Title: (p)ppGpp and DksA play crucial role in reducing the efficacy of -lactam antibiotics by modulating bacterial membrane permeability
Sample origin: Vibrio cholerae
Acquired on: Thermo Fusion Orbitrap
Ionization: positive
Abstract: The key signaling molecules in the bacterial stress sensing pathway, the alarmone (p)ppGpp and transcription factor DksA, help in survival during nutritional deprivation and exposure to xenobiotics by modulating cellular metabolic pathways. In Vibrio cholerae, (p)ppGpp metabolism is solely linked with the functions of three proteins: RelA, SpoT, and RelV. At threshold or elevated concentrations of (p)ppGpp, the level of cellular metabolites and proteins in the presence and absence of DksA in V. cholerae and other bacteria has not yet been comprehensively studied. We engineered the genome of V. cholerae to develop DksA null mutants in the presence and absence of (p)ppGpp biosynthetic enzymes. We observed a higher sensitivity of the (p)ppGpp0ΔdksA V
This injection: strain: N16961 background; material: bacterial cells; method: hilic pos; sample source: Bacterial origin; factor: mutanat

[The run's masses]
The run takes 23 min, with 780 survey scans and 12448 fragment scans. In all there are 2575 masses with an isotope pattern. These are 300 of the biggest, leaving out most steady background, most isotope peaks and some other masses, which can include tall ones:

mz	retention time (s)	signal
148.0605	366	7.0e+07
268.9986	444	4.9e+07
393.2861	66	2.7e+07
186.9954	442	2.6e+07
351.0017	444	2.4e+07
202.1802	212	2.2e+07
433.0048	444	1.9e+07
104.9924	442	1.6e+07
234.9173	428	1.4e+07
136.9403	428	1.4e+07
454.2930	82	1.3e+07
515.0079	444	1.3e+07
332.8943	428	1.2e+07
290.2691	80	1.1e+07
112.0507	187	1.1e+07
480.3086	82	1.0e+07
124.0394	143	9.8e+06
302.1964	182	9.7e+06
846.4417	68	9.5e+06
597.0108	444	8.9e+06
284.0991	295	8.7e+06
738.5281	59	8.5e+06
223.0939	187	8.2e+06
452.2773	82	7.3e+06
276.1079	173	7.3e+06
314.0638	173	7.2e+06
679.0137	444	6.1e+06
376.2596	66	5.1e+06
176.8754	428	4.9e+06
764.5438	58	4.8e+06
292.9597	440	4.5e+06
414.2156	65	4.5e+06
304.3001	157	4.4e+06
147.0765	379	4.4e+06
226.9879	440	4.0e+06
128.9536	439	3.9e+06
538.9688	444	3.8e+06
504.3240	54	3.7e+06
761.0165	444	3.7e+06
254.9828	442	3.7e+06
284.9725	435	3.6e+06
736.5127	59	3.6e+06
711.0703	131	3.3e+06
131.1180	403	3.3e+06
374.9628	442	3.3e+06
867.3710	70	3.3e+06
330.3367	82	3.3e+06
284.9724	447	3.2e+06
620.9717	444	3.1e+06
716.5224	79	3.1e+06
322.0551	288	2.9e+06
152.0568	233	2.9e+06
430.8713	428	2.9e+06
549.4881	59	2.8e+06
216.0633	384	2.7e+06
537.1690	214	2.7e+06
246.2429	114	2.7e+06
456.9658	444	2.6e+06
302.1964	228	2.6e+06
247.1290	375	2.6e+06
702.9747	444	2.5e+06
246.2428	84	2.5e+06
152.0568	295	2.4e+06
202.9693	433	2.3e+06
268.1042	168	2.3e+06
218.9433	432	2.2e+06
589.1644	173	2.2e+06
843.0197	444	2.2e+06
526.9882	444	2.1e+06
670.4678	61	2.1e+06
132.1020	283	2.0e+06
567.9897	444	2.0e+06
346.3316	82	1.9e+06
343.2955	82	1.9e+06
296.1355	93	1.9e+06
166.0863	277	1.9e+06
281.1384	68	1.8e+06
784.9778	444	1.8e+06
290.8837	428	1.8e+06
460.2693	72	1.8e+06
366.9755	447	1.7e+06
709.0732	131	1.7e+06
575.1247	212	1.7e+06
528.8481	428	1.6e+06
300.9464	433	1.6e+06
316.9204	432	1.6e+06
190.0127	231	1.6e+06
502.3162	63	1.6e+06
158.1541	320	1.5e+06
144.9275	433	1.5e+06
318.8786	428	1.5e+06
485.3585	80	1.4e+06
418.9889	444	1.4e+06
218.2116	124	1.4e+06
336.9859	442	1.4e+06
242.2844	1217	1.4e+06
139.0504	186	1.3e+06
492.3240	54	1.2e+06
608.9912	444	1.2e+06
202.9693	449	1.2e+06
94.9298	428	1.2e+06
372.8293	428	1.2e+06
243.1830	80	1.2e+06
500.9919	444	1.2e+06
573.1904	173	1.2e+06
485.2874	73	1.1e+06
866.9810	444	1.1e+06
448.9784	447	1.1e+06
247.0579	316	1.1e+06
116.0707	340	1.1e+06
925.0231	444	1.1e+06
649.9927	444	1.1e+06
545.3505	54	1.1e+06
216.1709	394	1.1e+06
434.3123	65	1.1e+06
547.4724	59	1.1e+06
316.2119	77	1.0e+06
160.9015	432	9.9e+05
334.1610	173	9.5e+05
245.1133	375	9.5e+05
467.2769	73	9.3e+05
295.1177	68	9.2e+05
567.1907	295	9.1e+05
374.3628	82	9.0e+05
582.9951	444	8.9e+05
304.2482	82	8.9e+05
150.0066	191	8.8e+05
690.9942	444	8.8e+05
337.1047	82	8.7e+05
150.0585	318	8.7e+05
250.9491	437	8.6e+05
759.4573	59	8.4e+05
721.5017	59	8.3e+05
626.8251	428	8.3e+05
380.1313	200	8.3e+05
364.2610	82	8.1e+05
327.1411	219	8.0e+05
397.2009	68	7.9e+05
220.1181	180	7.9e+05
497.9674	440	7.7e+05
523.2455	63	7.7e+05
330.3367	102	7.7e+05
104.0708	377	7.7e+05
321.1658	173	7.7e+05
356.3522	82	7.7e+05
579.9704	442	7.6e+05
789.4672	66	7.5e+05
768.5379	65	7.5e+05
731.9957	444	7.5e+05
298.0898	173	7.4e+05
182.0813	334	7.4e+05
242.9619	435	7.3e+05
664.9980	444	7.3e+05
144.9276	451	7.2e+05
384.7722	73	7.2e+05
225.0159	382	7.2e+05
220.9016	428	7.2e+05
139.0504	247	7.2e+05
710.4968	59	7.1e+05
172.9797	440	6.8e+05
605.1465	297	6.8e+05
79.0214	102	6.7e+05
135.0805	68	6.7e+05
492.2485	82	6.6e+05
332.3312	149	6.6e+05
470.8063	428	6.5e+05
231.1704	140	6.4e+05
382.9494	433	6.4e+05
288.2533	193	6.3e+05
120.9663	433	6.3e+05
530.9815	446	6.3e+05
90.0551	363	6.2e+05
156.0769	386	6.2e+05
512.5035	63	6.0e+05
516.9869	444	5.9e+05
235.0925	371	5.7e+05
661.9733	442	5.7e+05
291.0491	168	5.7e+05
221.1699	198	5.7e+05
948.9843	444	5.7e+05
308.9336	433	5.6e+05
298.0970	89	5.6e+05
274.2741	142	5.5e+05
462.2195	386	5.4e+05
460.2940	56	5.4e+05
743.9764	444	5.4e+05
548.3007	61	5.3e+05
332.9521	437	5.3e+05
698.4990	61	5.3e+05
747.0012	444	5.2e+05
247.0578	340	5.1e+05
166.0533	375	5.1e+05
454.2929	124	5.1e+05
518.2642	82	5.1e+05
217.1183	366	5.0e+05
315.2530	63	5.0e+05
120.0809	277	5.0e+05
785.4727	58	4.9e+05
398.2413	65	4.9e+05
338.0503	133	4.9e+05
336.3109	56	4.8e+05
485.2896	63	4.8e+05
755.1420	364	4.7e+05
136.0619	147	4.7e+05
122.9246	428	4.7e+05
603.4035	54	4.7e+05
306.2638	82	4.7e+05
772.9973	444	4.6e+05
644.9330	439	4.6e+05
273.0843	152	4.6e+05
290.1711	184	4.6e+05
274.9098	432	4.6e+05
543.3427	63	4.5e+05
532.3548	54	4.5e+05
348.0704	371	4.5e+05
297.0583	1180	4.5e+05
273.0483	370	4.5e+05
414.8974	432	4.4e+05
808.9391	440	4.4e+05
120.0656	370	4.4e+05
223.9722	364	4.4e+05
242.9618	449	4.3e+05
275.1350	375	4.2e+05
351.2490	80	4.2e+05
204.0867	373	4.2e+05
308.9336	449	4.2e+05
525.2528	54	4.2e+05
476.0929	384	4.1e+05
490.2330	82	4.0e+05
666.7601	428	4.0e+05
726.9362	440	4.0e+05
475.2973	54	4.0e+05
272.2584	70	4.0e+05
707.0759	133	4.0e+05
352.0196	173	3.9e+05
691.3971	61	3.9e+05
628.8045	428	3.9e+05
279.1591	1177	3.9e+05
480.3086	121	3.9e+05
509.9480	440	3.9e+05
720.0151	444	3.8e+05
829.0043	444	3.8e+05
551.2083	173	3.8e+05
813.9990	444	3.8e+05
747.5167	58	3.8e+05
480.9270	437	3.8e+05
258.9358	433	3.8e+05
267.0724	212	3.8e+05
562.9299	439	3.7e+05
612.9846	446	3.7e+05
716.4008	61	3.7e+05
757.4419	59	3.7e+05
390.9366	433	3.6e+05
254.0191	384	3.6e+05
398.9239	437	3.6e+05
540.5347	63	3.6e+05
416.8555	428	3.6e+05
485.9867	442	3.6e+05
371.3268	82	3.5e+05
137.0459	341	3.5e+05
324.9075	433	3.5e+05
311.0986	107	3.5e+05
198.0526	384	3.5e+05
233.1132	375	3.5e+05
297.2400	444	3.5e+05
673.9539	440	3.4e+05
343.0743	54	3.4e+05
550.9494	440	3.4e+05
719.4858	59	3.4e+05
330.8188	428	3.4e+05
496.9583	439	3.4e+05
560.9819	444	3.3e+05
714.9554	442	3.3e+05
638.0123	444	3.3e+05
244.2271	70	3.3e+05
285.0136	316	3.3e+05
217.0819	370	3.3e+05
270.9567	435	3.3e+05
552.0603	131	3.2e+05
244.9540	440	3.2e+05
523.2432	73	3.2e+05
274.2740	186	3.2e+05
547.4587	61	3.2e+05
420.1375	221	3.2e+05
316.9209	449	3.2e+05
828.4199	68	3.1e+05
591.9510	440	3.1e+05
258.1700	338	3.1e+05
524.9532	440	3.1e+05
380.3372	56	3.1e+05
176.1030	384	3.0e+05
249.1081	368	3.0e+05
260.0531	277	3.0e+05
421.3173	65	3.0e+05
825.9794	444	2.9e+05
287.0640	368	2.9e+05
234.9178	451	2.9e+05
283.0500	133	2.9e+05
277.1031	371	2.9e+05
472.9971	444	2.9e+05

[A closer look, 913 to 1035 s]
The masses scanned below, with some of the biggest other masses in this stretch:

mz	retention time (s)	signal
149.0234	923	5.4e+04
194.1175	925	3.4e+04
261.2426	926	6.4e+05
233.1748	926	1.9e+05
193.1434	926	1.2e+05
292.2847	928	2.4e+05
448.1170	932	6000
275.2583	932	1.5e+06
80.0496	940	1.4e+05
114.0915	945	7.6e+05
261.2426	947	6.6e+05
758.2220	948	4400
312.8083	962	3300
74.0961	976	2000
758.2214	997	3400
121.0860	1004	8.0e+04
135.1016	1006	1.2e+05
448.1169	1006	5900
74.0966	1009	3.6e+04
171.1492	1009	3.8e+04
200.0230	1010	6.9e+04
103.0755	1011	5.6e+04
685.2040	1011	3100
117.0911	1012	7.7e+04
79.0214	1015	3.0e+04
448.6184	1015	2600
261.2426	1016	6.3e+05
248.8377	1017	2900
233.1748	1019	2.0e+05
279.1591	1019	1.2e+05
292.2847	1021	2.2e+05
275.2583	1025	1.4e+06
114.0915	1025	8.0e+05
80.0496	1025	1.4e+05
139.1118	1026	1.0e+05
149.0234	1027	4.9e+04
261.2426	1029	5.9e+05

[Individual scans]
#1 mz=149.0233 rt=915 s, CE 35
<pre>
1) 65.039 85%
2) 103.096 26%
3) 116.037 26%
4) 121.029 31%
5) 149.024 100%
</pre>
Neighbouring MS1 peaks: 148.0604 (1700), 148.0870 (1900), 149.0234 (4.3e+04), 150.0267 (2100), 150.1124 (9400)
Ion formula C8H5O3+; adduct and structure open. (p = 0.99).
Annotated peaks: m/z 149.024 C8H5O3+ (precursor) | m/z 121.029 C7H5O2+ (loss of CO) | m/z 65.039 C5H5+ (loss of C3O3)

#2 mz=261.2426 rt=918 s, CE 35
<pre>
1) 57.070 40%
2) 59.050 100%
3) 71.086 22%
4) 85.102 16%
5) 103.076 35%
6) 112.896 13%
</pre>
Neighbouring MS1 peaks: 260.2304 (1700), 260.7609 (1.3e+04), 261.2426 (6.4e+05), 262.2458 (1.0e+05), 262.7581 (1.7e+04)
C15H33O3+; most likely C15H32O3 as [M+H]+. No structure assigned. (p = 0.97).
Annotated peaks: m/z 103.076 C5H11O2+ | m/z 85.102 C6H13+ | m/z 71.086 C5H11+ | m/z 59.050 C3H7O+ | m/z 57.070 C4H9+
Chance of each structure for C15H32O3 [M+H]+: 1-[2-(2-methoxyethoxy)ethoxy]decane, CCCCCCCCCCOCCOCCOC (0.45) | none of these (0.55)

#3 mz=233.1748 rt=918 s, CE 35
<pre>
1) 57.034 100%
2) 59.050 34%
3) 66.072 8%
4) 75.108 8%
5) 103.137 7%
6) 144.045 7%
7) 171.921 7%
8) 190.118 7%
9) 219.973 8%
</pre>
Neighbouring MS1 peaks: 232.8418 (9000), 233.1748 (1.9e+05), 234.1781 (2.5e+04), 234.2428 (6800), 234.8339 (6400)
Ion formula C12H25O4+; adduct and structure open. (p = 0.90).
Annotated peaks: m/z 59.050 C3H7O+ | m/z 57.034 C3H5O+
Chance of each structure: CC=COCC(C)OCC(C)OCC(C)O as [M+H]+ (0.05) | Tetrapropylene glycol, CC(O)COC(C)COC(C)COC(C)CO as [M+H-H2O]+ (0.04) | CC=COC(C)COCC(C)OCC(C)O as [M+H]+ (in silico) (0.04) | none of these (0.87)

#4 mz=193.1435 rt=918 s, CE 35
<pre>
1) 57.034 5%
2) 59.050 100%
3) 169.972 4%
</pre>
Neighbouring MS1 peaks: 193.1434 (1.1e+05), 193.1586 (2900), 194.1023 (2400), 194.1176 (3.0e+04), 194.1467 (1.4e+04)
Ion formula C9H21O4+; adduct and structure open. (p = 0.98).
Annotated peaks: m/z 59.050 C3H7O+ | m/z 57.034 C3H5O+

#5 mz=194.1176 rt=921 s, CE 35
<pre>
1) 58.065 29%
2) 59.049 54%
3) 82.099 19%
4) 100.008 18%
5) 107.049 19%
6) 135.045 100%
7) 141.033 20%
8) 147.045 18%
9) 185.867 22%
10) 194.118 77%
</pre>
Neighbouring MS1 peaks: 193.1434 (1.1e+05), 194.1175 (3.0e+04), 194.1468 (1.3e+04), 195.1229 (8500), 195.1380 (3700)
Ion formula C11H16NO2+; adduct and structure open. (p = 1.00).
Annotated peaks: m/z 194.118 C11H16NO2+ (precursor) | m/z 135.045 C8H7O2+ (loss of C3H9N) | m/z 107.049 C7H7O+ (loss of C4H9NO) | m/z 59.049 C3H7O+ | m/z 58.065 C3H8N+
Chance of each structure for C11H16NO2 [M]+: (4-carboxyphenyl)methyl-trimethylazanium, C[N+](C)(C)Cc1ccc(C(=O)O)cc1 (0.33) | none of these (0.67)

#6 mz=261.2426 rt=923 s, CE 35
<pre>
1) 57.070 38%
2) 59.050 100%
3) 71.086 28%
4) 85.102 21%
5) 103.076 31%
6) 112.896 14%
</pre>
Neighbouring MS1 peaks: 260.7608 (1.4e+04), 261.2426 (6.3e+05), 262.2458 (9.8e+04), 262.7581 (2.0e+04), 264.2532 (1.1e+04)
C15H33O3+; most likely C15H32O3 as [M+H]+. No structure assigned. (p = 0.97). Class: Organooxygen compounds.
Annotated peaks: m/z 103.076 C5H11O2+ | m/z 85.102 C6H13+ | m/z 71.086 C5H11+ | m/z 59.050 C3H7O+ | m/z 57.070 C4H9+
Chance of each structure for C15H32O3 [M+H]+: 1-[2-(2-methoxyethoxy)ethoxy]decane, CCCCCCCCCCOCCOCCOC (0.45) | none of these (0.55)

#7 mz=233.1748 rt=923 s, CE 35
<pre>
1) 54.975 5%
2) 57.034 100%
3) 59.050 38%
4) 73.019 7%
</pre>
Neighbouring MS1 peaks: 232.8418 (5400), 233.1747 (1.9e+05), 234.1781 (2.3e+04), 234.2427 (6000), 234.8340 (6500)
Ion formula C12H25O4+; adduct and structure open. (p = 0.95).
Annotated peaks: m/z 59.050 C3H7O+ | m/z 57.034 C3H5O+
Chance of each structure: 3-[3-(3-prop-2-enoxypropoxy)propoxy]propan-1-ol, C=CCOCCCOCCCOCCCO as [M+H]+ (0.06) | Tetrapropylene glycol, CC(O)COC(C)COC(C)COC(C)CO as [M+H-H2O]+ (0.06) | CC=COC(C)COCC(C)OCC(C)O as [M+H]+ (in silico) (0.03) | none of these (0.85)

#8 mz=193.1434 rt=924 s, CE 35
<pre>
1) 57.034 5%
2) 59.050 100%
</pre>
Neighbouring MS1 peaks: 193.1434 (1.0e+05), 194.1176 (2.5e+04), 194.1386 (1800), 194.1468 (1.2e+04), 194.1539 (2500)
Ion formula C9H21O4+; adduct and structure open. (p = 0.95).
Annotated peaks: m/z 59.050 C3H7O+ | m/z 57.034 C3H5O+
Chance of each structure for C9H20O4 [M+H]+: 2-[2-(2-hydroxypropoxy)propoxy]propan-1-ol, CC(O)COC(C)COC(C)CO (0.27) | CC(CO)OCCCOCCCO (in silico) (0.04) | CCOCCC(OCC)OCCO (in silico) (0.03) | none of these (0.66)

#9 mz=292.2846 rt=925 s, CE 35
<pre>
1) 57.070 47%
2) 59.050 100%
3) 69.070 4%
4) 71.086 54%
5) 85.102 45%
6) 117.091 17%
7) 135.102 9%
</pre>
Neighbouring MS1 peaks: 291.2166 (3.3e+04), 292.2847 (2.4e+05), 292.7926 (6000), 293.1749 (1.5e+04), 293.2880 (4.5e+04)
C16H38NO3+; most likely C16H34O3 as [M+NH4]+. No structure assigned. (p = 0.95).
Annotated peaks: m/z 135.102 C6H15O3+ | m/z 117.091 C6H13O2+ | m/z 85.102 C6H13+ | m/z 71.086 C5H11+ | m/z 69.070 C5H9+ | m/z 59.050 C3H7O+ | m/z 57.070 C4H9+

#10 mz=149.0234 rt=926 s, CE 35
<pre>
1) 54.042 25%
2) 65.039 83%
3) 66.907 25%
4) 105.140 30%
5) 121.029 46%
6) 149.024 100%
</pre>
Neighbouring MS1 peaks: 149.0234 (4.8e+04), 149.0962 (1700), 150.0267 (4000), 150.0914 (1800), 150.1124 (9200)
Ion formula C8H5O3+; adduct and structure open. (p = 1.00).
Annotated peaks: m/z 149.024 C8H5O3+ (precursor) | m/z 121.029 C7H5O2+ (loss of CO) | m/z 65.039 C5H5+ (loss of C3O3)

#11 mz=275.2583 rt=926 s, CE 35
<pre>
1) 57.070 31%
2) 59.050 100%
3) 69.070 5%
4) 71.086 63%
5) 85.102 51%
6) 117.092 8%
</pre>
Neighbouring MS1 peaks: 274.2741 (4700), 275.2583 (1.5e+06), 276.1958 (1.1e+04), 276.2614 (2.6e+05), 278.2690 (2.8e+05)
C16H35O3+; most likely C16H34O3 as [M+H]+. No structure assigned. (p = 0.99).
Annotated peaks: m/z 117.092 C6H13O2+ | m/z 85.102 C6H13+ | m/z 71.086 C5H11+ | m/z 69.070 C5H9+ | m/z 59.050 C3H7O+ | m/z 57.070 C4H9+
Chance of each structure for C16H34O3 [M+H]+: 1-(1-decoxypropan-2-yloxy)propan-2-ol, CCCCCCCCCCOCC(C)OCC(C)O (0.11) | CC(C)CCCC(C)CCOCC(C)OCC(C)O (in silico) (0.08) | none of these (0.81)

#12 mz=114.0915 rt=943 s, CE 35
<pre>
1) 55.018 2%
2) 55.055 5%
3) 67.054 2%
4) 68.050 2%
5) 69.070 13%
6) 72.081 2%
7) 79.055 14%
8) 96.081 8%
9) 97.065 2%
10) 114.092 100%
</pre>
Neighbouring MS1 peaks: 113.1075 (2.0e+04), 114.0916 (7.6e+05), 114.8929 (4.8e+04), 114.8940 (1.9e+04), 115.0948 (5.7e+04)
Ion formula C6H12NO+; adduct and structure open. (p = 1.00).
Annotated peaks: m/z 114.092 C6H12NO+ (precursor) | m/z 97.065 C6H9O+ (loss of NH3) | m/z 96.081 C6H10N+ (loss of H2O) | m/z 79.055 C6H7+ (loss of H2O + NH3) | m/z 72.081 C4H10N+ (loss of C2H2O) | m/z 69.070 C5H9+ (loss of CH3NO) | m/z 68.050 C4H6N+ (loss of C2H6O) | m/z 67.054 C5H7+ (loss of CH5NO) | m/z 55.055 C4H7+ (loss of C2H5NO) | m/z 55.018 C3H3O+ (loss of C3H9N)

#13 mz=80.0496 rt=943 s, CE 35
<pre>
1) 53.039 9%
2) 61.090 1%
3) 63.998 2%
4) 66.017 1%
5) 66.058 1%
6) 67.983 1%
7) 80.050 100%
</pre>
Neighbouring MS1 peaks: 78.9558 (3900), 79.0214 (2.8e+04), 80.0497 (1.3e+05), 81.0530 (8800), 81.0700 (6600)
Ion formula C5H6N+; adduct and structure open. Possibly formed in the source. (p = 0.96).
Annotated peaks: m/z 80.050 C5H6N+ (precursor) | m/z 53.039 C4H5+ (loss of HCN)

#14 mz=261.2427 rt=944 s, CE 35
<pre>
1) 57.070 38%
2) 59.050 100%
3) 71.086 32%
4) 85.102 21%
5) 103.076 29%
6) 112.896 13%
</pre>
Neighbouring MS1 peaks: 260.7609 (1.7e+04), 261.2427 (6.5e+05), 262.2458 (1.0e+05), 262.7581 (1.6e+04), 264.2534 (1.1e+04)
C15H33O3+; most likely C15H32O3 as [M+H]+. No structure assigned. (p = 0.97).
Annotated peaks: m/z 103.076 C5H11O2+ | m/z 85.102 C6H13+ | m/z 71.086 C5H11+ | m/z 59.050 C3H7O+ | m/z 57.070 C4H9+
Chance of each structure for C15H32O3 [M+H]+: 1-[2-(2-methoxyethoxy)ethoxy]decane, CCCCCCCCCCOCCOCCOC (0.45) | none of these (0.55)

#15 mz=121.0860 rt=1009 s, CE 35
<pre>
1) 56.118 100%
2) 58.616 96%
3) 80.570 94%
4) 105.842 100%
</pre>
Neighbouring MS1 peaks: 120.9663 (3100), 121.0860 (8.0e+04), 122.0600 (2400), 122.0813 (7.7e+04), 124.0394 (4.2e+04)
Tentative composition C5H13O3+. A better scan would help confirm this. Some main peaks are unassigned, so the spectrum may be mixed.

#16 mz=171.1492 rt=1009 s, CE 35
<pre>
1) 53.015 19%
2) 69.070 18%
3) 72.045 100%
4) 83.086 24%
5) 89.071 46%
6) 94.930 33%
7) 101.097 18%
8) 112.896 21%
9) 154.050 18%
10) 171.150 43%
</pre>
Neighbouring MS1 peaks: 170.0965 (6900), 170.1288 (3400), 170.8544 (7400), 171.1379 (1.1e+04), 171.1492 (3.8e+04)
[M+H]+ of C9H18N2O; best candidate, uncertain: 3-Cyclohexyl-1,1-dimethylurea, CN(C)C(=O)NC1CCCCC1. (p = 0.58).
Annotated peaks: m/z 171.150 C9H19N2O+ (precursor) | m/z 101.097 C6H13O+ (loss of C3H6N2) | m/z 89.071 C3H9N2O+ (loss of C6H10) | m/z 83.086 C6H11+ (loss of C3H8N2O) | m/z 72.045 C3H6NO+ (loss of C6H13N) | m/z 69.070 C5H9+
Chance of each structure for C9H18N2O [M+H]+: 3-Cyclohexyl-1,1-dimethylurea, CN(C)C(=O)NC1CCCCC1 (0.58) | N,N,4,4,6-pentamethyl-5,6-dihydro-1,3-oxazin-2-amine, CC1CC(C)(C)N=C(N(C)C)O1 (0.05) | none of these (0.37)

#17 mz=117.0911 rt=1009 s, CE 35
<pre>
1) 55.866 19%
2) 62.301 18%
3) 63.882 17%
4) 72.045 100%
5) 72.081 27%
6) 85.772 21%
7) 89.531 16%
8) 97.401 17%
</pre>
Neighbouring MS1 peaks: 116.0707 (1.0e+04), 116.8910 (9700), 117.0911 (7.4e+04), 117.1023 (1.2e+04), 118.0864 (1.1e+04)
C6H13O2+; most likely C6H12O2 as [M+H]+. No structure assigned. Some main peaks are unassigned, so the spectrum may be mixed.

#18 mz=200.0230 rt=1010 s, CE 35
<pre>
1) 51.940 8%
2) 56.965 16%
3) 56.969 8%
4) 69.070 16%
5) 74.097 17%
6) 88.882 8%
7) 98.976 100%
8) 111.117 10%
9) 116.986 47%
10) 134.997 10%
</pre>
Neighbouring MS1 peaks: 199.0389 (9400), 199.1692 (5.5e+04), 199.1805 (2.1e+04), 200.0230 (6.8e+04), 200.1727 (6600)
Reads as inorganic or metal-containing ion. (p = 0.80)

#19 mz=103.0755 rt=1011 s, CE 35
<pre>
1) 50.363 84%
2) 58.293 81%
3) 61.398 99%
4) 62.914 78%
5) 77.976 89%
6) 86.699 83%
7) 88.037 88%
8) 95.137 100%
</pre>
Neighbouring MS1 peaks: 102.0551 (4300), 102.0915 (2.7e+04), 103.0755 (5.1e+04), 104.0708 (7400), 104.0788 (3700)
C5H11O2+; most likely C5H10O2 as [M+H]+. No structure assigned. Some main peaks are unassigned, so the spectrum may be mixed.

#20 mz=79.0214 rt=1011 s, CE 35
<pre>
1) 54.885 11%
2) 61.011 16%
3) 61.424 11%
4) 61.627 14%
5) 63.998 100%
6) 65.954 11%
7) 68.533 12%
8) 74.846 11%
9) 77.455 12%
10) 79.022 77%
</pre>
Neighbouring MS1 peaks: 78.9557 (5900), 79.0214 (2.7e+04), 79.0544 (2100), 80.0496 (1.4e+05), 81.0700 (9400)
Tentative composition C2H7OS+. (p = 0.80).
Annotated peaks: m/z 79.022 C2H7OS+ (precursor) | m/z 61.011 C2H5S+ (loss of H2O)
Chance of each structure for C2H6OS [M+H]+: Dimethyl sulfoxide, C[S+](C)[O-] (0.07) | 2-Mercaptoethanol, OCCS (0.05) | none of these (0.88)

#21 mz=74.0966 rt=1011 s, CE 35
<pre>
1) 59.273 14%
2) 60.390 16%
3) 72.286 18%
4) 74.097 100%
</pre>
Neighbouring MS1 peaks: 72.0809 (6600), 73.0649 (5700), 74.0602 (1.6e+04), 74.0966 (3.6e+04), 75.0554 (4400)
Tentative composition C4H12N+. A better scan would help confirm this.

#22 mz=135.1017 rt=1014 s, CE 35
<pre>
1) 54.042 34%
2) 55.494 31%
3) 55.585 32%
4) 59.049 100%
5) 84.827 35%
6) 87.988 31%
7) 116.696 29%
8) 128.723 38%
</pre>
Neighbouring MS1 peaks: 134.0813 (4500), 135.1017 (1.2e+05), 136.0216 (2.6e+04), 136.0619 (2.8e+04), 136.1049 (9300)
C6H15O3+; most likely C6H14O3 as [M+H]+. No structure assigned. Some main peaks are unassigned, so the spectrum may be mixed.

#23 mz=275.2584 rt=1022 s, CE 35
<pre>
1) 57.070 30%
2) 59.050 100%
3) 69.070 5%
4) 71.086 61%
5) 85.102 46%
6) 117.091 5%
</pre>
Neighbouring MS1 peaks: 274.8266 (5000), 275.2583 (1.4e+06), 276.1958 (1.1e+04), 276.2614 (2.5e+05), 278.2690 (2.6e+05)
C16H35O3+; most likely C16H34O3 as [M+H]+. No structure assigned. (p = 0.99).
Annotated peaks: m/z 117.091 C6H13O2+ | m/z 85.102 C6H13+ | m/z 71.086 C5H11+ | m/z 69.070 C5H9+ | m/z 59.050 C3H7O+ | m/z 57.070 C4H9+
Chance of each structure for C16H34O3 [M+H]+: 1-(1-decoxypropan-2-yloxy)propan-2-ol, CCCCCCCCCCOCC(C)OCC(C)O (0.11) | CC(C)CCCC(C)CCOCC(C)OCC(C)O (in silico) (0.08) | none of these (0.81)

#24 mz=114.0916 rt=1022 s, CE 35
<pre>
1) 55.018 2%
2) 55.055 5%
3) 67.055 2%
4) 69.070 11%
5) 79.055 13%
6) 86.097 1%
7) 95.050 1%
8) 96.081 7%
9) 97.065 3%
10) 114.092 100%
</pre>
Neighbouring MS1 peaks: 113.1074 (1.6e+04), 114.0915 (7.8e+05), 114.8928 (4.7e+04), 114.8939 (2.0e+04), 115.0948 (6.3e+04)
Ion formula C6H12NO+; adduct and structure open. (p = 1.00).
Annotated peaks: m/z 114.092 C6H12NO+ (precursor) | m/z 97.065 C6H9O+ (loss of NH3) | m/z 96.081 C6H10N+ (loss of H2O) | m/z 86.097 C5H12N+ (loss of CO) | m/z 79.055 C6H7+ (loss of H2O + NH3) | m/z 69.070 C5H9+ (loss of CH3NO) | m/z 67.055 C5H7+ (loss of CH5NO) | m/z 55.055 C4H7+ (loss of C2H5NO) | m/z 55.018 C3H3O+ (loss of C3H9N)

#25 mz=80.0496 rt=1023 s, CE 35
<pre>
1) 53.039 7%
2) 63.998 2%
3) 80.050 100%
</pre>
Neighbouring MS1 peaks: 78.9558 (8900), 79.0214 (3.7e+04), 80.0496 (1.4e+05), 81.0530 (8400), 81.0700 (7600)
Ion formula C5H6N+; adduct and structure open. Possibly formed in the source. (p = 1.00).
Annotated peaks: m/z 80.050 C5H6N+ (precursor) | m/z 53.039 C4H5+ (loss of HCN)

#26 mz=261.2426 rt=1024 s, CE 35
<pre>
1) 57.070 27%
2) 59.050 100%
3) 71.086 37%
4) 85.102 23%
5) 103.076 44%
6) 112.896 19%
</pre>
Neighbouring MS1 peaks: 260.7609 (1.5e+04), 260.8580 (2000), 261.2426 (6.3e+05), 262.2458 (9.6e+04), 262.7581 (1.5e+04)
C15H33O3+; most likely C15H32O3 as [M+H]+. No structure assigned. (p = 0.97).
Annotated peaks: m/z 103.076 C5H11O2+ | m/z 85.102 C6H13+ | m/z 71.086 C5H11+ | m/z 59.050 C3H7O+ | m/z 57.070 C4H9+
Chance of each structure for C15H32O3 [M+H]+: 1-[2-(2-methoxyethoxy)ethoxy]decane, CCCCCCCCCCOCCOCCOC (0.45) | none of these (0.55)

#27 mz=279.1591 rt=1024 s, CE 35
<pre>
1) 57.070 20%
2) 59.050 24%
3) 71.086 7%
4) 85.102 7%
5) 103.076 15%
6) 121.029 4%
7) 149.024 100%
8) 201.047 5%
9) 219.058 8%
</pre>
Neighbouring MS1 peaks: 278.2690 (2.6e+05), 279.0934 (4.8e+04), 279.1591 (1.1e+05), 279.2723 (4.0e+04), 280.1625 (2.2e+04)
C16H23O4+; most likely C16H22O4 as [M+H]+. No structure assigned. (p = 1.00). Class: Benzene and substituted derivatives.
Annotated peaks: m/z 149.024 C8H5O3+ | m/z 121.029 C7H5O2+ | m/z 103.076 C5H11O2+ | m/z 85.102 C6H13+ | m/z 71.086 C5H11+ | m/z 59.050 C3H7O+ | m/z 57.070 C4H9+

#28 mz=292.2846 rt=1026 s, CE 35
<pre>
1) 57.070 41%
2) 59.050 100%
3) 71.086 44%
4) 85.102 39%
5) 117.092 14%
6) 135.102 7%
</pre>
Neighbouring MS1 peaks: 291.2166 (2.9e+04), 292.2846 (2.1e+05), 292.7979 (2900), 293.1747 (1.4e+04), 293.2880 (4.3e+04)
C16H38NO3+; most likely C16H34O3 as [M+NH4]+. No structure assigned. (p = 0.95).
Annotated peaks: m/z 135.102 C6H15O3+ | m/z 117.092 C6H13O2+ | m/z 85.102 C6H13+ | m/z 71.086 C5H11+ | m/z 59.050 C3H7O+ | m/z 57.070 C4H9+

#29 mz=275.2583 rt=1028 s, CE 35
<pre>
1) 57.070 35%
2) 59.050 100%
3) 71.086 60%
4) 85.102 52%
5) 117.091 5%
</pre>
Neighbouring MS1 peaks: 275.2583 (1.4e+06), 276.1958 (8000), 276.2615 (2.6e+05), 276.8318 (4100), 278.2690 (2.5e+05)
C16H35O3+; most likely C16H34O3 as [M+H]+. No structure assigned. (p = 0.99).
Annotated peaks: m/z 117.091 C6H13O2+ | m/z 85.102 C6H13+ | m/z 71.086 C5H11+ | m/z 59.050 C3H7O+ | m/z 57.070 C4H9+
Chance of each structure for C16H34O3 [M+H]+: 1-(1-decoxypropan-2-yloxy)propan-2-ol, CCCCCCCCCCOCC(C)OCC(C)O (0.11) | CC(C)CCCC(C)CCOCC(C)OCC(C)O (in silico) (0.08) | none of these (0.81)

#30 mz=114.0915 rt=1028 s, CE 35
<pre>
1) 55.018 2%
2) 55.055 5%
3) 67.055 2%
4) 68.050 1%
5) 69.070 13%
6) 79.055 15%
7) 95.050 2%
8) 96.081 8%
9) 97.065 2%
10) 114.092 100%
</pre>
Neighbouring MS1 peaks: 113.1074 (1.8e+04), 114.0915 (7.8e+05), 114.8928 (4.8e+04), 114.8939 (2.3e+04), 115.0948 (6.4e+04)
Ion formula C6H12NO+; adduct and structure open. (p = 1.00).
Annotated peaks: m/z 114.092 C6H12NO+ (precursor) | m/z 97.065 C6H9O+ (loss of NH3) | m/z 96.081 C6H10N+ (loss of H2O) | m/z 79.055 C6H7+ (loss of H2O + NH3) | m/z 69.070 C5H9+ (loss of CH3NO) | m/z 68.050 C4H6N+ (loss of C2H6O) | m/z 67.055 C5H7+ (loss of CH5NO) | m/z 55.055 C4H7+ (loss of C2H5NO) | m/z 55.018 C3H3O+ (loss of C3H9N)

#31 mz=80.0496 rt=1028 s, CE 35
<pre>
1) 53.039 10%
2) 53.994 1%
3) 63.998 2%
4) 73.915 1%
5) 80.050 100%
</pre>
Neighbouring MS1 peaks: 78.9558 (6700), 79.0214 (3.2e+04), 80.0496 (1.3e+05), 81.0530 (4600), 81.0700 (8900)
Ion formula C5H6N+; adduct and structure open. Possibly formed in the source. (p = 0.93).
Annotated peaks: m/z 80.050 C5H6N+ (precursor) | m/z 53.039 C4H5+ (loss of HCN)

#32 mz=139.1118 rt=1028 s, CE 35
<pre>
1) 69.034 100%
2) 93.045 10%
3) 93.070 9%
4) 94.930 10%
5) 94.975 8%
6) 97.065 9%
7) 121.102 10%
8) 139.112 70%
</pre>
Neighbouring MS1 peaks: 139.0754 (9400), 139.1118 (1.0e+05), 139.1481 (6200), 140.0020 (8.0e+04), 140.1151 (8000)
Ion formula C9H15O+; adduct and structure open. (p = 0.99).
Annotated peaks: m/z 139.112 C9H15O+ (precursor) | m/z 121.102 C9H13+ (loss of H2O) | m/z 97.065 C6H9O+ (loss of C3H6) | m/z 93.070 C7H9+ (loss of C2H6O) | m/z 69.034 C4H5O+ (loss of C5H10)

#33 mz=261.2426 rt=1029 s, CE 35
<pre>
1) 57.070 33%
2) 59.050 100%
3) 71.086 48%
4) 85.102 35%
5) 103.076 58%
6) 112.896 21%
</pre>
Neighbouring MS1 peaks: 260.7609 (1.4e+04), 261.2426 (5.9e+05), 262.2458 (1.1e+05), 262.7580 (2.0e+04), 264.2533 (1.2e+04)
C15H33O3+; most likely C15H32O3 as [M+H]+. No structure assigned. (p = 0.97).
Annotated peaks: m/z 103.076 C5H11O2+ | m/z 85.102 C6H13+ | m/z 71.086 C5H11+ | m/z 59.050 C3H7O+ | m/z 57.070 C4H9+
Chance of each structure for C15H32O3 [M+H]+: 1-[2-(2-methoxyethoxy)ethoxy]decane, CCCCCCCCCCOCCOCCOC (0.45) | none of these (0.55)

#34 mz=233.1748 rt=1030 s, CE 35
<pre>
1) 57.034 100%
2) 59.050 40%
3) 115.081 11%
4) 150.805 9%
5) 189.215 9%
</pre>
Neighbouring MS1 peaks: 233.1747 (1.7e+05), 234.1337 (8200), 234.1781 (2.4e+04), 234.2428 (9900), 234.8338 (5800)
Ion formula C12H25O4+; adduct and structure open. (p = 0.96).
Annotated peaks: m/z 59.050 C3H7O+ | m/z 57.034 C3H5O+
Chance of each structure: CCC(=O)OCCCOCCCOC(C)C as [M+H]+ (in silico) (0.06) | Tetrapropylene glycol, CC(O)COC(C)COC(C)COC(C)CO as [M+H-H2O]+ (0.05) | none of these (0.89)

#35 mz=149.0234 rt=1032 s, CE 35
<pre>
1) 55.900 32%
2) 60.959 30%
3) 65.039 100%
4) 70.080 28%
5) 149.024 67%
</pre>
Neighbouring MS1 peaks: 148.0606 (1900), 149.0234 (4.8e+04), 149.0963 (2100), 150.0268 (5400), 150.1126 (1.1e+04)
Ion formula C8H5O3+; adduct and structure open. (p = 0.94).
Annotated peaks: m/z 149.024 C8H5O3+ (precursor) | m/z 65.039 C5H5+ (loss of C3O3)

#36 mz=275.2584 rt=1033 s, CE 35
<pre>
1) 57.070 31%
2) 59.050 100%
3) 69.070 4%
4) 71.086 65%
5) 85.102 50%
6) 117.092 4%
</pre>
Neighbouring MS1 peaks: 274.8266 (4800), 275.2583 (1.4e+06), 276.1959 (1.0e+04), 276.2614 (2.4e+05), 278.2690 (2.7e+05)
C16H35O3+; most likely C16H34O3 as [M+H]+. No structure assigned. (p = 0.99).
Annotated peaks: m/z 117.092 C6H13O2+ | m/z 85.102 C6H13+ | m/z 71.086 C5H11+ | m/z 69.070 C5H9+ | m/z 59.050 C3H7O+ | m/z 57.070 C4H9+
Chance of each structure for C16H34O3 [M+H]+: 1-(1-decoxypropan-2-yloxy)propan-2-ol, CCCCCCCCCCOCC(C)OCC(C)O (0.11) | CC(C)CCCC(C)CCOCC(C)OCC(C)O (in silico) (0.08) | none of these (0.81)

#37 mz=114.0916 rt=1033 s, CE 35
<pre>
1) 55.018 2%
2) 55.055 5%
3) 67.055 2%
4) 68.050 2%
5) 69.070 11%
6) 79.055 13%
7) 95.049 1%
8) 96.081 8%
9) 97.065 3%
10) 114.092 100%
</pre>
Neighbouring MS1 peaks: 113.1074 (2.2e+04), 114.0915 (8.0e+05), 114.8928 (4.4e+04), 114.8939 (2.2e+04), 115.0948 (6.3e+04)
Ion formula C6H12NO+; adduct and structure open. (p = 1.00).
Annotated peaks: m/z 114.092 C6H12NO+ (precursor) | m/z 97.065 C6H9O+ (loss of NH3) | m/z 96.081 C6H10N+ (loss of H2O) | m/z 79.055 C6H7+ (loss of H2O + NH3) | m/z 69.070 C5H9+ (loss of CH3NO) | m/z 68.050 C4H6N+ (loss of C2H6O) | m/z 67.055 C5H7+ (loss of CH5NO) | m/z 55.055 C4H7+ (loss of C2H5NO) | m/z 55.018 C3H3O+ (loss of C3H9N)

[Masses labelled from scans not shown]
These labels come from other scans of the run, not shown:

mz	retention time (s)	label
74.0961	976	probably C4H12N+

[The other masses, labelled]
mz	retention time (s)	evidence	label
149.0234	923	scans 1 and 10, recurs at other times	C8H5O3+ (perhaps background, or a peak's tail)
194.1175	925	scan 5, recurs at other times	C11H16NO2+ (perhaps background, or a peak's tail)
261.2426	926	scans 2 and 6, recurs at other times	probably C15H32O3 [M+H]+ (perhaps background, or a peak's tail)
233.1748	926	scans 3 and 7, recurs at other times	C12H25O4+ (perhaps background, or a peak's tail)
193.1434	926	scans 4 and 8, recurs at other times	C9H21O4+ (perhaps background, or a peak's tail)
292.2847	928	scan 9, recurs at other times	probably C16H34O3 [M+NH4]+ (perhaps background, or a peak's tail)
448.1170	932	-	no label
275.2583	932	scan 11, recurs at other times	probably C16H34O3 [M+H]+ (perhaps background, or a peak's tail)
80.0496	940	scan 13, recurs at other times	C5H6N+ (perhaps background, or a peak's tail)
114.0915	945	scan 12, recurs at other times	C6H12NO+ (perhaps background, or a peak's tail)
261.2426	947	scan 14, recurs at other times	probably C15H32O3 [M+H]+ (perhaps background, or a peak's tail)
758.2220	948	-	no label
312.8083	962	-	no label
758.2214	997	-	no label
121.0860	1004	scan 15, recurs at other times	tentatively C5H13O3+ (the spectrum may be mixed) (perhaps background, or a peak's tail)
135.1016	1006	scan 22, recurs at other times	probably C6H14O3 [M+H]+ (the spectrum may be mixed) (perhaps background, or a peak's tail)
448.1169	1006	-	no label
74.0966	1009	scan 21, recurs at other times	tentatively C4H12N+ (perhaps background, or a peak's tail)
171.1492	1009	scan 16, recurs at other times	tentatively 3-Cyclohexyl-1,1-dimethylurea, C9H18N2O [M+H]+ (perhaps background, or a peak's tail)
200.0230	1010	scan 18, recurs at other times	probably an inorganic or metal-containing ion (perhaps background, or a peak's tail)
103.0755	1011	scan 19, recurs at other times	probably C5H10O2 [M+H]+ (the spectrum may be mixed) (perhaps background, or a peak's tail)
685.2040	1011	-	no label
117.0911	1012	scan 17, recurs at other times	probably C6H12O2 [M+H]+ (the spectrum may be mixed) (perhaps background, or a peak's tail)
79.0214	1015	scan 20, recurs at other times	tentatively C2H7OS+ (perhaps background, or a peak's tail)
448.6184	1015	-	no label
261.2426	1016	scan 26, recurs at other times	probably C15H32O3 [M+H]+ (perhaps background, or a peak's tail)
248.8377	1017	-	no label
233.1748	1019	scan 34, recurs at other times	C12H25O4+ (perhaps background, or a peak's tail)
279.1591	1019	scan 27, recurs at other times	probably C16H22O4 [M+H]+ (perhaps background, or a peak's tail)
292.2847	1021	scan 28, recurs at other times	probably C16H34O3 [M+NH4]+ (perhaps background, or a peak's tail)
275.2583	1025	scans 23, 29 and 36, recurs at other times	probably C16H34O3 [M+H]+ (perhaps background, or a peak's tail)
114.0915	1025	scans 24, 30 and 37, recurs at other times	C6H12NO+ (perhaps background, or a peak's tail)
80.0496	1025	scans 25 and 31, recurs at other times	C5H6N+ (perhaps background, or a peak's tail)
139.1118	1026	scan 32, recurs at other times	C9H15O+ (perhaps background, or a peak's tail)
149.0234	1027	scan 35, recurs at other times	C8H5O3+ (perhaps background, or a peak's tail)
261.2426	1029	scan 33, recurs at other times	probably C15H32O3 [M+H]+ (perhaps background, or a peak's tail)